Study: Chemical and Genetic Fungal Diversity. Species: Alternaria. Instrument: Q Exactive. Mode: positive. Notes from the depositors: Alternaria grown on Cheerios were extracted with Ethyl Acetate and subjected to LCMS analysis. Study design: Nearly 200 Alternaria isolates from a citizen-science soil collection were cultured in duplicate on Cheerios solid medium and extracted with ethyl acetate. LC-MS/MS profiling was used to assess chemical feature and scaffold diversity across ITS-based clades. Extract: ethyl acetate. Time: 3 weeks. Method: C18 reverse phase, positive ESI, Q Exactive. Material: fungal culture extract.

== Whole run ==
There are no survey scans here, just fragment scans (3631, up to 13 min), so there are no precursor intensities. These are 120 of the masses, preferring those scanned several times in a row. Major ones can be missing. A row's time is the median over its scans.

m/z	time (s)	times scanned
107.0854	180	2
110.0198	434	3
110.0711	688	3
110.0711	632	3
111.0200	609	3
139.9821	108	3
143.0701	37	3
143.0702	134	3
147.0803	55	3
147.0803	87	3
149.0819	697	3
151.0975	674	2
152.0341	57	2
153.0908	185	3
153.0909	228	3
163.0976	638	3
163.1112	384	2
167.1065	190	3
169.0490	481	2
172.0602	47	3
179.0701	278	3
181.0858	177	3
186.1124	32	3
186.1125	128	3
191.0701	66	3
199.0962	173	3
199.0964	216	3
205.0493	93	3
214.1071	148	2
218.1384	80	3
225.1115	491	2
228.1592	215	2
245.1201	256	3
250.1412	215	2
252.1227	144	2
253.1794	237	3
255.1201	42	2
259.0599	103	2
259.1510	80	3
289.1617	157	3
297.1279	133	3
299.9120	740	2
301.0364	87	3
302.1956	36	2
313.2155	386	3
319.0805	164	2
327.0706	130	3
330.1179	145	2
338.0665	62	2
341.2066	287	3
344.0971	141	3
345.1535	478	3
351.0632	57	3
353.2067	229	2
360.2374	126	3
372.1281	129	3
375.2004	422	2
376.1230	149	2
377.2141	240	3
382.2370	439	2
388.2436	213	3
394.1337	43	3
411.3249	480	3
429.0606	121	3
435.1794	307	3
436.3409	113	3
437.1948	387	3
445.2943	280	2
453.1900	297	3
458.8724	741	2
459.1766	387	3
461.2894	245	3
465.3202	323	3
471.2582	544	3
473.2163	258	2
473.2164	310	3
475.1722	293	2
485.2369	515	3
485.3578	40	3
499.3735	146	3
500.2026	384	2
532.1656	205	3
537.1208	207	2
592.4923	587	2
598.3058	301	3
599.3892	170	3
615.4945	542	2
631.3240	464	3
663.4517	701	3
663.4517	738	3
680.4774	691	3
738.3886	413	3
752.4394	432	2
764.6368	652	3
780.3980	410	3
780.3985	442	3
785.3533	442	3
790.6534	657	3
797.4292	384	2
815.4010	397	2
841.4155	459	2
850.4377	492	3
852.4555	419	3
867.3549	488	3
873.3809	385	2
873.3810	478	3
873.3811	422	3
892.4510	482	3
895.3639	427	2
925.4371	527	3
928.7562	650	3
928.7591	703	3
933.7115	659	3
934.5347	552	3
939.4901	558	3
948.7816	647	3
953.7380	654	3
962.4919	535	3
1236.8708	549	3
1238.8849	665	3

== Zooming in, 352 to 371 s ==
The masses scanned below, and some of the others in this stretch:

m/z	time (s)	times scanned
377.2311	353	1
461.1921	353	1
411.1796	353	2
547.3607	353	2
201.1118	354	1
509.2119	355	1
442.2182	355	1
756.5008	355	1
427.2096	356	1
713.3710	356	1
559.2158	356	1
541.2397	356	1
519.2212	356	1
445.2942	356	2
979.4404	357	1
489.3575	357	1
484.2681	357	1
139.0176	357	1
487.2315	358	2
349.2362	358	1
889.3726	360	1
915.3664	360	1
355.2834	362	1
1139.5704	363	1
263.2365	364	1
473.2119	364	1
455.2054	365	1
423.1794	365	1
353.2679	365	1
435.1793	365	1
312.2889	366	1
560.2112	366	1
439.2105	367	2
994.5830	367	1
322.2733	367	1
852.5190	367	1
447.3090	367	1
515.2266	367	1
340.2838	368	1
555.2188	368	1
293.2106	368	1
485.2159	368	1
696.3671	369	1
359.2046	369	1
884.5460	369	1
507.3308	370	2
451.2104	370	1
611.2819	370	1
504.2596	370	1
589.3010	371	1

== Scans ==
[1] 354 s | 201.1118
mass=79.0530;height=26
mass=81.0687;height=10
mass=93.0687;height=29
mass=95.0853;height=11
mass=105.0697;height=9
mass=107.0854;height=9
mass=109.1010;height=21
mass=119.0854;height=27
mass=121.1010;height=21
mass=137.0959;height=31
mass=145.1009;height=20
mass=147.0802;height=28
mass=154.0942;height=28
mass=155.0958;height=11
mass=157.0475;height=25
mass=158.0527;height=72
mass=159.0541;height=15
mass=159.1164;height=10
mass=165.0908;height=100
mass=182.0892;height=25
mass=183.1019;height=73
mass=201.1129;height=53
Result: Ion C10H17O4+, likely [M+H]+ of C10H16O4; structure open. This scan alone may not settle the call.
Assigned peaks:
  95.0853: C7H11+ loss of C3H6O4
  105.0697: C8H9+
  107.0854: C8H11+ loss of C2H6O4
  109.1010: C8H13+ loss of C2H4O4
  119.0854: C9H11+
  121.1010: C9H13+ loss of CH4O4
  137.0959: C9H13O+ loss of CH2O2 + H2O
  147.0802: C10H11O+ loss of 3 H2O
  165.0908: C10H13O2+ loss of 2 H2O
  183.1019: C10H15O3+ loss of H2O
  201.1129: precursor

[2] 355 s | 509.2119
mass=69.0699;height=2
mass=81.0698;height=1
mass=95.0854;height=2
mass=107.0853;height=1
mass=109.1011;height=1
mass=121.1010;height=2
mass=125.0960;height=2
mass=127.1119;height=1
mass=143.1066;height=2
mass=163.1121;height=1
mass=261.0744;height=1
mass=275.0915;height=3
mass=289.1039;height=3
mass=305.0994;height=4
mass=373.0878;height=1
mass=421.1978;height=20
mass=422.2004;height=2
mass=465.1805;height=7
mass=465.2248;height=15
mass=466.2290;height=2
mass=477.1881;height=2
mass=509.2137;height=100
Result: Best ion formula, uncertain: C27H34NaO8+. This scan alone may not settle the call.
Assigned peaks:
  69.0699: C5H9+
  81.0698: C6H9+
  95.0854: C7H11+
  107.0853: C8H11+
  109.1011: C8H13+
  121.1010: C9H13+
  125.0960: C8H13O+
  127.1119: C8H15O+
  143.1066: C8H15O2+
  163.1121: C11H15O+
  261.0744: C14H13O5+
  275.0915: C15H15O5+
  289.1039: C14H18NaO5+
  305.0994: C14H18NaO6+
  373.0878: C17H18NaO8+ loss of C10H16
  421.1978: C24H30NaO5+ loss of C3H4O3
  465.2248: C26H34NaO6+ loss of CO2
  477.1881: C26H30NaO7+ loss of CH4O
  509.2137: precursor

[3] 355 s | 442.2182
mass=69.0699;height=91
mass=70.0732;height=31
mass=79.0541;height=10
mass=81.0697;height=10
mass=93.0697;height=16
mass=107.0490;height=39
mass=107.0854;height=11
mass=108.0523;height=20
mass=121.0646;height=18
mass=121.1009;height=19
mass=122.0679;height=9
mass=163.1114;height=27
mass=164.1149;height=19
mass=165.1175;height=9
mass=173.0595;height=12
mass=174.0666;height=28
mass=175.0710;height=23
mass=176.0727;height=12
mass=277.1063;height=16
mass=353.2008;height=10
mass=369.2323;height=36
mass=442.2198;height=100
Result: Fragments with one fitting formula: 163.1114 C11H15O+, 121.1009 C9H13+, 121.0646 C8H9O+, 107.0854 C8H11+, 107.0490 C7H7O+, 93.0697 C7H9+, 81.0697 C6H9+, 79.0541 C6H7+, 69.0699 C5H9+.

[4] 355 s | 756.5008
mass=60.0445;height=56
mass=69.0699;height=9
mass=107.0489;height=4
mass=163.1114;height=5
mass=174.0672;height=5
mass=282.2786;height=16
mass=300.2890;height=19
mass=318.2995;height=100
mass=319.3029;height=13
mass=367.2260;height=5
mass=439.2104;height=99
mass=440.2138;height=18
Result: Fragments with one fitting formula: 69.0699 C5H9+, 60.0445 C2H6NO+.

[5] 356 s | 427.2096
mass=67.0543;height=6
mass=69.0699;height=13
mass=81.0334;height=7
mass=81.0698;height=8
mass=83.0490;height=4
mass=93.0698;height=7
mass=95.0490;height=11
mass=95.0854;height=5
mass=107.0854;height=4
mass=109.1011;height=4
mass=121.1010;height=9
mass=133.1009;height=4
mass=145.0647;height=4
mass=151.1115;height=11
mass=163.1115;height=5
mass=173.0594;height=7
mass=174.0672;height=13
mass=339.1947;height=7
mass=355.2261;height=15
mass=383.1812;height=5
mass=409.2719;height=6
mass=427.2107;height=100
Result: Ion C25H31O6+, likely [M+H]+ of C25H30O6; structure open.
Possible structures for C25H30O6 [M+H]+ (probability):
  CCCCCC=CC=CC(=O)C1C(=O)OC2(C)C(=O)C=C3C=C(CC(C)O)OC=C3C12, p=0.10
  something else, p=0.90
Assigned peaks:
  67.0543: C5H7+
  69.0699: C5H9+
  81.0334: C5H5O+
  81.0698: C6H9+
  83.0490: C5H7O+
  93.0698: C7H9+
  95.0490: C6H7O+
  95.0854: C7H11+
  107.0854: C8H11+
  109.1011: C8H13+
  121.1010: C9H13+
  133.1009: C10H13+
  145.0647: C10H9O+
  151.1115: C10H15O+
  163.1115: C11H15O+
  173.0594: C11H9O2+
  174.0672: C11H10O2+•
  339.1947: C22H27O3+ loss of C3H4O3
  355.2261: C23H31O3+ loss of C2O3
  427.2107: precursor

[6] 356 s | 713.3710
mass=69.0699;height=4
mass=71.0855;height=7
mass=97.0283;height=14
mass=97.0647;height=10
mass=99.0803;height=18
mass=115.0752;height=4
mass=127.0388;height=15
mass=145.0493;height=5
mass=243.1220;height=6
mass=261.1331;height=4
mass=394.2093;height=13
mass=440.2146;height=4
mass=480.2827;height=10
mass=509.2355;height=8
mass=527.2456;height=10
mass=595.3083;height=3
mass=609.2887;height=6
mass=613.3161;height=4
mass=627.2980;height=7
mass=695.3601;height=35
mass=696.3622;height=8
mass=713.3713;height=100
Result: Ion C35H54N4NaO10+, likely [M+Na]+ of C35H54N4O10; structure open. Another ion of the same compound would help confirm this.
Assigned peaks:
  69.0699: C5H9+
  71.0855: C5H11+
  97.0283: C5H5O2+
  97.0647: C6H9O+
  99.0803: C6H11O+
  115.0752: C6H11O2+
  127.0388: C6H7O3+
  261.1331: C12H21O6+
  394.2093: C21H29N3NaO3+
  440.2146: C22H31N3NaO5+
  480.2827: C26H39N3NaO4+
  527.2456: C25H36N4NaO7+ loss of C10H18O3
  595.3083: C30H44N4NaO7+ loss of C5H10O3
  627.2980: C30H44N4NaO9+ loss of C5H10O
  695.3601: C35H52N4NaO9+ loss of H2O
  713.3713: precursor

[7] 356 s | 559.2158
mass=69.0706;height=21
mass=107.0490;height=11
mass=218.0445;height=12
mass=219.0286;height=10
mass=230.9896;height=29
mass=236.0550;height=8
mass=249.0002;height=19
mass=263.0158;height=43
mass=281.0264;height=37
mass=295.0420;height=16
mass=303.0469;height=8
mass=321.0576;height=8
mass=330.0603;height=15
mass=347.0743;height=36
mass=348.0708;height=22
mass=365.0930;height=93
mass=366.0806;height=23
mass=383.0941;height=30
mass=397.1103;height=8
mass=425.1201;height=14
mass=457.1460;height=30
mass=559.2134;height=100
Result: Fragments with one fitting formula: 107.0490 C7H7O+.

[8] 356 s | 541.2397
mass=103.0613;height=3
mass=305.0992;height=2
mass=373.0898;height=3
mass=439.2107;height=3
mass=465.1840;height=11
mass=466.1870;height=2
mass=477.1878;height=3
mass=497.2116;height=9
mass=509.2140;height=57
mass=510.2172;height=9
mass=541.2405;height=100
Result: Ion C28H38NaO9+, likely [M+Na]+ of C28H38O9; structure open.
Possible structures for C28H38O9 [M+Na]+ (probability):
  COC(=O)CC1=C(C)C2CC3(C)C(=O)OC4OC(C)C(=O)C(C(=O)OC)(C43)C2(C)CC=C1C(C)(C)OC, p=0.18
  something else, p=0.82
Assigned peaks:
  373.0898: C17H18NaO8+ loss of C11H20O
  439.2107: C26H31O6+
  509.2140: C27H34NaO8+ loss of CH4O
  541.2405: precursor

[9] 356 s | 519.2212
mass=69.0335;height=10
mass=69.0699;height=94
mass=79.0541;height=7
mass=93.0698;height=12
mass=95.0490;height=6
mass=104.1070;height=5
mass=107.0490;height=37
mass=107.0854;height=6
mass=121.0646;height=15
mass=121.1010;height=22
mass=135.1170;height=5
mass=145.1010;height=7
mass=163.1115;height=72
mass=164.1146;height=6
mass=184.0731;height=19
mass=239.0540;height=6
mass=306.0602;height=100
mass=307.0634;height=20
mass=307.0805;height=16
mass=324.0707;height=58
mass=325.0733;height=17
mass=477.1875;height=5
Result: Fragments with one fitting formula: 163.1115 C11H15O+, 145.1010 C11H13+, 135.1170 C10H15+, 121.1010 C9H13+, 121.0646 C8H9O+, 107.0854 C8H11+, 107.0490 C7H7O+, 104.1070 C5H14NO+, 95.0490 C6H7O+, 93.0698 C7H9+, 79.0541 C6H7+, 69.0699 C5H9+, 69.0335 C4H5O+.

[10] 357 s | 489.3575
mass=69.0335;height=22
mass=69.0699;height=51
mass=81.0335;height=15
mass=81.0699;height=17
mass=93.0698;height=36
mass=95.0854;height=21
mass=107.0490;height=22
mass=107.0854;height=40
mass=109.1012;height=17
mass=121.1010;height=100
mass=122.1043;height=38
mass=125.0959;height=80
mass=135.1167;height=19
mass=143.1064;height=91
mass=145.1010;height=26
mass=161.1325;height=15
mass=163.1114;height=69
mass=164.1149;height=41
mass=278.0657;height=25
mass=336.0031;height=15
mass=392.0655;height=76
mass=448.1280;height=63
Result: Ion formula C30H49O5+; adduct and structure open.
Assigned peaks:
  69.0335: C4H5O+
  69.0699: C5H9+
  81.0335: C5H5O+
  81.0699: C6H9+
  93.0698: C7H9+
  95.0854: C7H11+
  107.0490: C7H7O+
  107.0854: C8H11+
  109.1012: C8H13+
  121.1010: C9H13+
  125.0959: C8H13O+
  135.1167: C10H15+
  143.1064: C8H15O2+
  145.1010: C11H13+
  161.1325: C12H17+
  163.1114: C11H15O+

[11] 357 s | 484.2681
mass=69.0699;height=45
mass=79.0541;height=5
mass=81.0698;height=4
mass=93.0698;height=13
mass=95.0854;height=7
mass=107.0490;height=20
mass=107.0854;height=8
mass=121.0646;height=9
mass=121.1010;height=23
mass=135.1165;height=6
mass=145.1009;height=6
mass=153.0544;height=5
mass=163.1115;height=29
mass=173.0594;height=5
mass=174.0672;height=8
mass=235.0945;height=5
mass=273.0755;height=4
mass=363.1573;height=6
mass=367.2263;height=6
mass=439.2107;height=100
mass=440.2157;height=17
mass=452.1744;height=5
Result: Best ion formula, uncertain: C26H39NNaO6+. This scan alone may not settle the call.
Assigned peaks:
  69.0699: C5H9+
  79.0541: C6H7+
  81.0698: C6H9+
  93.0698: C7H9+
  95.0854: C7H11+
  107.0490: C7H7O+
  107.0854: C8H11+
  121.0646: C8H9O+
  121.1010: C9H13+
  135.1165: C10H15+
  145.1009: C11H13+
  153.0544: C8H9O3+
  163.1115: C11H15O+
  173.0594: C11H9O2+
  235.0945: C11H16NaO4+
  273.0755: C15H13O5+
  367.2263: C24H31O3+

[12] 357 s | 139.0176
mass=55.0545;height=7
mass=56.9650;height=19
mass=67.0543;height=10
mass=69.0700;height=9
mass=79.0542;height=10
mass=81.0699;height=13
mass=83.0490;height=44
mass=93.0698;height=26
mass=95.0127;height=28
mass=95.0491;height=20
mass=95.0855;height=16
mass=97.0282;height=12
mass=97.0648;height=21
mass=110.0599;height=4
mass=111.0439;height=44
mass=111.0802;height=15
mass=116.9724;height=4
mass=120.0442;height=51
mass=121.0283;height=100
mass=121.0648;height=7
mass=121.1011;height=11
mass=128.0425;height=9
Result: Fragments with one fitting formula: 55.0545 C4H7+.

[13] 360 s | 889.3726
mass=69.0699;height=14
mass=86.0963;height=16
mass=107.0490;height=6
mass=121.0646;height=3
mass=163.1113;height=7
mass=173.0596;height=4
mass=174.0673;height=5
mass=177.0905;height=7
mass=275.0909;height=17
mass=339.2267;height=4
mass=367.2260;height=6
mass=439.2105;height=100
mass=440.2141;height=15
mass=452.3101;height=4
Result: Fragments with one fitting formula: 163.1113 C11H15O+, 107.0490 C7H7O+, 86.0963 C5H12N+, 69.0699 C5H9+. Often a marker: 86.0963 (leucine or isoleucine immonium); isomers are possible.

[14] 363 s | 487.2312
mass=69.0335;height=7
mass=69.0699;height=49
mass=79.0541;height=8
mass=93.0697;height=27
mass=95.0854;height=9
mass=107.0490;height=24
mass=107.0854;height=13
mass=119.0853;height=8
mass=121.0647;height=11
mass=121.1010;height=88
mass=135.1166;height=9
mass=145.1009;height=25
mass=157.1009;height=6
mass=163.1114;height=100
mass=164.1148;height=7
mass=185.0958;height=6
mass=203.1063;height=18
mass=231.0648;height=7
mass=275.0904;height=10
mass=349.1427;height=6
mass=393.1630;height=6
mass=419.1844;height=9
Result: Ion C27H35O8+, likely [M+H]+ of C27H34O8; structure open.
Assigned peaks:
  69.0335: C4H5O+
  69.0699: C5H9+
  79.0541: C6H7+
  93.0697: C7H9+
  95.0854: C7H11+
  107.0490: C7H7O+
  107.0854: C8H11+
  119.0853: C9H11+
  121.0647: C8H9O+
  121.1010: C9H13+
  135.1166: C10H15+
  145.1009: C11H13+
  157.1009: C12H13+
  163.1114: C11H15O+
  185.0958: C13H13O+
  203.1063: C13H15O2+
  231.0648: C13H11O4+
  275.0904: C15H15O5+
  419.1844: C26H27O5+

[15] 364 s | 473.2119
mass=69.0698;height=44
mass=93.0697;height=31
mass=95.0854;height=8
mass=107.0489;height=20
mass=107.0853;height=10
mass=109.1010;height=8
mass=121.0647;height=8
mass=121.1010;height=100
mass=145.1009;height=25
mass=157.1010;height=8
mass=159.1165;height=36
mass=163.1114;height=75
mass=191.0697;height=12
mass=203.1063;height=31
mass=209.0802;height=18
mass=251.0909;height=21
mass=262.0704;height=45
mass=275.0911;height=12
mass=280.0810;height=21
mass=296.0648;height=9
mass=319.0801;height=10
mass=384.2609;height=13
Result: Fragments with one fitting formula: 163.1114 C11H15O+, 159.1165 C12H15+, 157.1010 C12H13+, 145.1009 C11H13+, 121.1010 C9H13+, 121.0647 C8H9O+, 109.1010 C8H13+, 107.0853 C8H11+, 107.0489 C7H7O+, 95.0854 C7H11+, 93.0697 C7H9+, 69.0698 C5H9+.

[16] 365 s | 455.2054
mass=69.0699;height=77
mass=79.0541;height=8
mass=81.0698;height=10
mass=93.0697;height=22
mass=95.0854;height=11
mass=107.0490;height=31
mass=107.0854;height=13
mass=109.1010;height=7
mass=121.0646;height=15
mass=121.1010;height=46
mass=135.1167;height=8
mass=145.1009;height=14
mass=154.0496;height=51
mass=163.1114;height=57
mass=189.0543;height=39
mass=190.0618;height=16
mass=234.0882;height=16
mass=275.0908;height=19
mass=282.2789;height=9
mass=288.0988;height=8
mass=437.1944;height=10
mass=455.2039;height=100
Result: Ion C26H31O7+, likely [M+H]+ of C26H30O7; structure open.
Possible structures for C26H30O7 [M+H]+ (probability):
  Bulgarialactone D, CCC(C)C=CC=CC=CC(=O)C=C(O)C1=C2CC3=C(COC(CO)C3)C(=O)C2(C)OC1=O, p=0.24
  something else, p=0.76
Assigned peaks:
  69.0699: C5H9+
  79.0541: C6H7+
  81.0698: C6H9+
  93.0697: C7H9+
  95.0854: C7H11+
  107.0490: C7H7O+
  107.0854: C8H11+
  109.1010: C8H13+
  121.0646: C8H9O+
  121.1010: C9H13+
  135.1167: C10H15+
  145.1009: C11H13+
  163.1114: C11H15O+
  189.0543: C11H9O3+
  190.0618: C11H10O3+•
  234.0882: C13H14O4+•
  275.0908: C15H15O5+ loss of C11H16O2
  288.0988: C16H16O5+•
  437.1944: C26H29O6+ loss of H2O
  455.2039: precursor

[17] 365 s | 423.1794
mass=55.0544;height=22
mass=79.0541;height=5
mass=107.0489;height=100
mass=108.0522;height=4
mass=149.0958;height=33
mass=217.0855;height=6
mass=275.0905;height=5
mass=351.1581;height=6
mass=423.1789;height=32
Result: Ion formula C25H27O6+; adduct and structure open.
Assigned peaks:
  55.0544: C4H7+
  79.0541: C6H7+
  107.0489: C7H7O+
  149.0958: C10H13O+
  217.0855: C13H13O3+
  275.0905: C15H15O5+ loss of C10H12O
  351.1581: C22H23O4+ loss of C3H4O2
  423.1789: precursor

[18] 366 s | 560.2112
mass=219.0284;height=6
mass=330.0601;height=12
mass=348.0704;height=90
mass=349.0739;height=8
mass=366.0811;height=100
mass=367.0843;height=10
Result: No annotation.

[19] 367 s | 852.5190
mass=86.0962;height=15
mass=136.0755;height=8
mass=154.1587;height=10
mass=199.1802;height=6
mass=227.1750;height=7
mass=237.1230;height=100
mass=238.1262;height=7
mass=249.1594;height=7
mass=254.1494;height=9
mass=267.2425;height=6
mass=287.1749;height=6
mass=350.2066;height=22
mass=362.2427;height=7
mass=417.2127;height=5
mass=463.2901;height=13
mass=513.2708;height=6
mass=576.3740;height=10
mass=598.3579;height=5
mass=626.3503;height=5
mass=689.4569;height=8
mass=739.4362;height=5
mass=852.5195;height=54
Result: Fragments with one fitting formula: 154.1587 C10H20N+, 136.0755 C8H10NO+, 86.0962 C5H12N+.

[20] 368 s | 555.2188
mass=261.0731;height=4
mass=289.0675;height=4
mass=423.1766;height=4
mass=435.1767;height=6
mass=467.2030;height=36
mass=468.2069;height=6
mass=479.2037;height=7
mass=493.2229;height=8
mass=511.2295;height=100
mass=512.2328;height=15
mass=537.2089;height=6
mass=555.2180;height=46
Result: Ion C28H36NaO10+, likely [M+Na]+ of C28H36O10; structure open.
Assigned peaks:
  435.1767: C24H28NaO6+ loss of C4H8O4
  467.2030: C25H32NaO7+ loss of C3H4O3
  479.2037: C26H32NaO7+ loss of C2H4O3
  511.2295: C27H36NaO8+ loss of CO2
  537.2089: C28H34NaO9+ loss of H2O
  555.2180: precursor

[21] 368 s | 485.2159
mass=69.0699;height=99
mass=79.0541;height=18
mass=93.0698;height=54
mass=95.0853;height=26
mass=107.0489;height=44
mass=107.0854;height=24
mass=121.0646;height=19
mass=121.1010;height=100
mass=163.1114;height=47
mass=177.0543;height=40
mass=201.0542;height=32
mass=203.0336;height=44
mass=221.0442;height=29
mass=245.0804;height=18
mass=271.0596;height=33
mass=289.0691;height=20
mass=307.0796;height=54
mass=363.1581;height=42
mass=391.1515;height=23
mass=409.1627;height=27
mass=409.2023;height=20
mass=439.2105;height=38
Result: Ion C27H33O8+, likely [M+H]+ of C27H32O8; structure open.
Assigned peaks:
  69.0699: C5H9+
  79.0541: C6H7+
  93.0698: C7H9+
  95.0853: C7H11+
  107.0489: C7H7O+
  107.0854: C8H11+
  121.0646: C8H9O+
  121.1010: C9H13+
  163.1114: C11H15O+
  177.0543: C10H9O3+
  201.0542: C12H9O3+
  203.0336: C11H7O4+
  221.0442: C11H9O5+
  245.0804: C14H13O4+
  271.0596: C15H11O5+
  307.0796: C15H15O7+ loss of C12H18O
  363.1581: C23H23O4+ loss of C4H10O4
  409.1627: C24H25O6+ loss of C3H8O2
  439.2105: C26H31O6+ loss of CH2O2

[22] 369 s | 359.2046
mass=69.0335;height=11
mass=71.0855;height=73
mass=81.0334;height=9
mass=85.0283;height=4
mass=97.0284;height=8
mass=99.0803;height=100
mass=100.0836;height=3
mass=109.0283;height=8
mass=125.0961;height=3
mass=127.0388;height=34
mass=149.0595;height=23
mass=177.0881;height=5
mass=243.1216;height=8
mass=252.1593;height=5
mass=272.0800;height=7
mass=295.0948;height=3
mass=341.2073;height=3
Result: Ion formula C18H31O7+; adduct and structure open.
Assigned peaks:
  69.0335: C4H5O+
  71.0855: C5H11+
  81.0334: C5H5O+
  97.0284: C5H5O2+
  99.0803: C6H11O+
  109.0283: C6H5O2+
  127.0388: C6H7O3+
  149.0595: C9H9O2+
  243.1216: C12H19O5+ loss of C6H12O2

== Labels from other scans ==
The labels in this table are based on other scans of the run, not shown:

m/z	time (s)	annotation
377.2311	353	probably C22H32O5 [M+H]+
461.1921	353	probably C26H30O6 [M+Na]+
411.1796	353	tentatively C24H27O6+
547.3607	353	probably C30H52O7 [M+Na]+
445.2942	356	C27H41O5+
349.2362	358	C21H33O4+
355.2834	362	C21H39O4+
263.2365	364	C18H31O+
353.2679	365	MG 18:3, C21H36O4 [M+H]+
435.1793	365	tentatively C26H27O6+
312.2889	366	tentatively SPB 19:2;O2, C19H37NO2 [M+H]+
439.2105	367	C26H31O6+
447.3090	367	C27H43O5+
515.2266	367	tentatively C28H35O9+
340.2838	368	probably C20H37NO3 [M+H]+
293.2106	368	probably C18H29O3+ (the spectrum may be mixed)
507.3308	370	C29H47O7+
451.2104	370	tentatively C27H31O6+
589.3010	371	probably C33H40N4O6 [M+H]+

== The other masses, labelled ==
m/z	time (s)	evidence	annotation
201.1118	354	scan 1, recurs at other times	probably C10H16O4 [M+H]+ (perhaps background, or a peak's tail)
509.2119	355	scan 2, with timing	probably [M+Na]+ of the molecule that gives 487.2315 (C27H34O8)
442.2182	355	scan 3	not assigned
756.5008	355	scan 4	not assigned
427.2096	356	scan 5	probably C25H30O6 [M+H]+
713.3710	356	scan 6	probably C35H54N4O10 [M+Na]+
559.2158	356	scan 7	not assigned
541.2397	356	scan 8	probably C28H38O9 [M+Na]+
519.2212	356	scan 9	not assigned
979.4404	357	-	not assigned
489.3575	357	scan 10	C30H49O5+
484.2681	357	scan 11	tentatively C26H39NNaO6+
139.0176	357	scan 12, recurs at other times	not assigned (perhaps background, or a peak's tail)
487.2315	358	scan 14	probably C27H34O8 [M+H]+
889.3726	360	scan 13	not assigned
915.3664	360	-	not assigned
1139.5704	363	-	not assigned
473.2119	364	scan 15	not assigned
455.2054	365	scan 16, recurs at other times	probably C26H30O7 [M+H]+ (perhaps background, or a peak's tail)
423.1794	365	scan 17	C25H27O6+
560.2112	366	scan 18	not assigned
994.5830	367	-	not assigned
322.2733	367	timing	probably [M+H-H2O]+ of the molecule that gives 340.2838 (C20H37NO3)
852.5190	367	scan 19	not assigned
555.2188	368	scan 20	probably C28H36O10 [M+Na]+
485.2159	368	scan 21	probably C27H32O8 [M+H]+
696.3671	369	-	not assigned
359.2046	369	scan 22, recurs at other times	C18H31O7+ (perhaps background, or a peak's tail)
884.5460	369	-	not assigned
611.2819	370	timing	probably [M+Na]+ of the molecule that gives 589.3010 (C33H40N4O6)
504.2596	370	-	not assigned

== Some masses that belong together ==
- At 358 s, 2 masses probably come from one molecule, C27H34O8: 487.2315 [M+H]+ and 509.2119 [M+Na]+.
- At 368 s, 2 masses probably come from one molecule, C20H37NO3: 340.2838 [M+H]+ and 322.2733 [M+H-H2O]+.
- At 371 s, 2 masses probably come from one molecule, C33H40N4O6: 589.3010 [M+H]+ and 611.2819 [M+Na]+.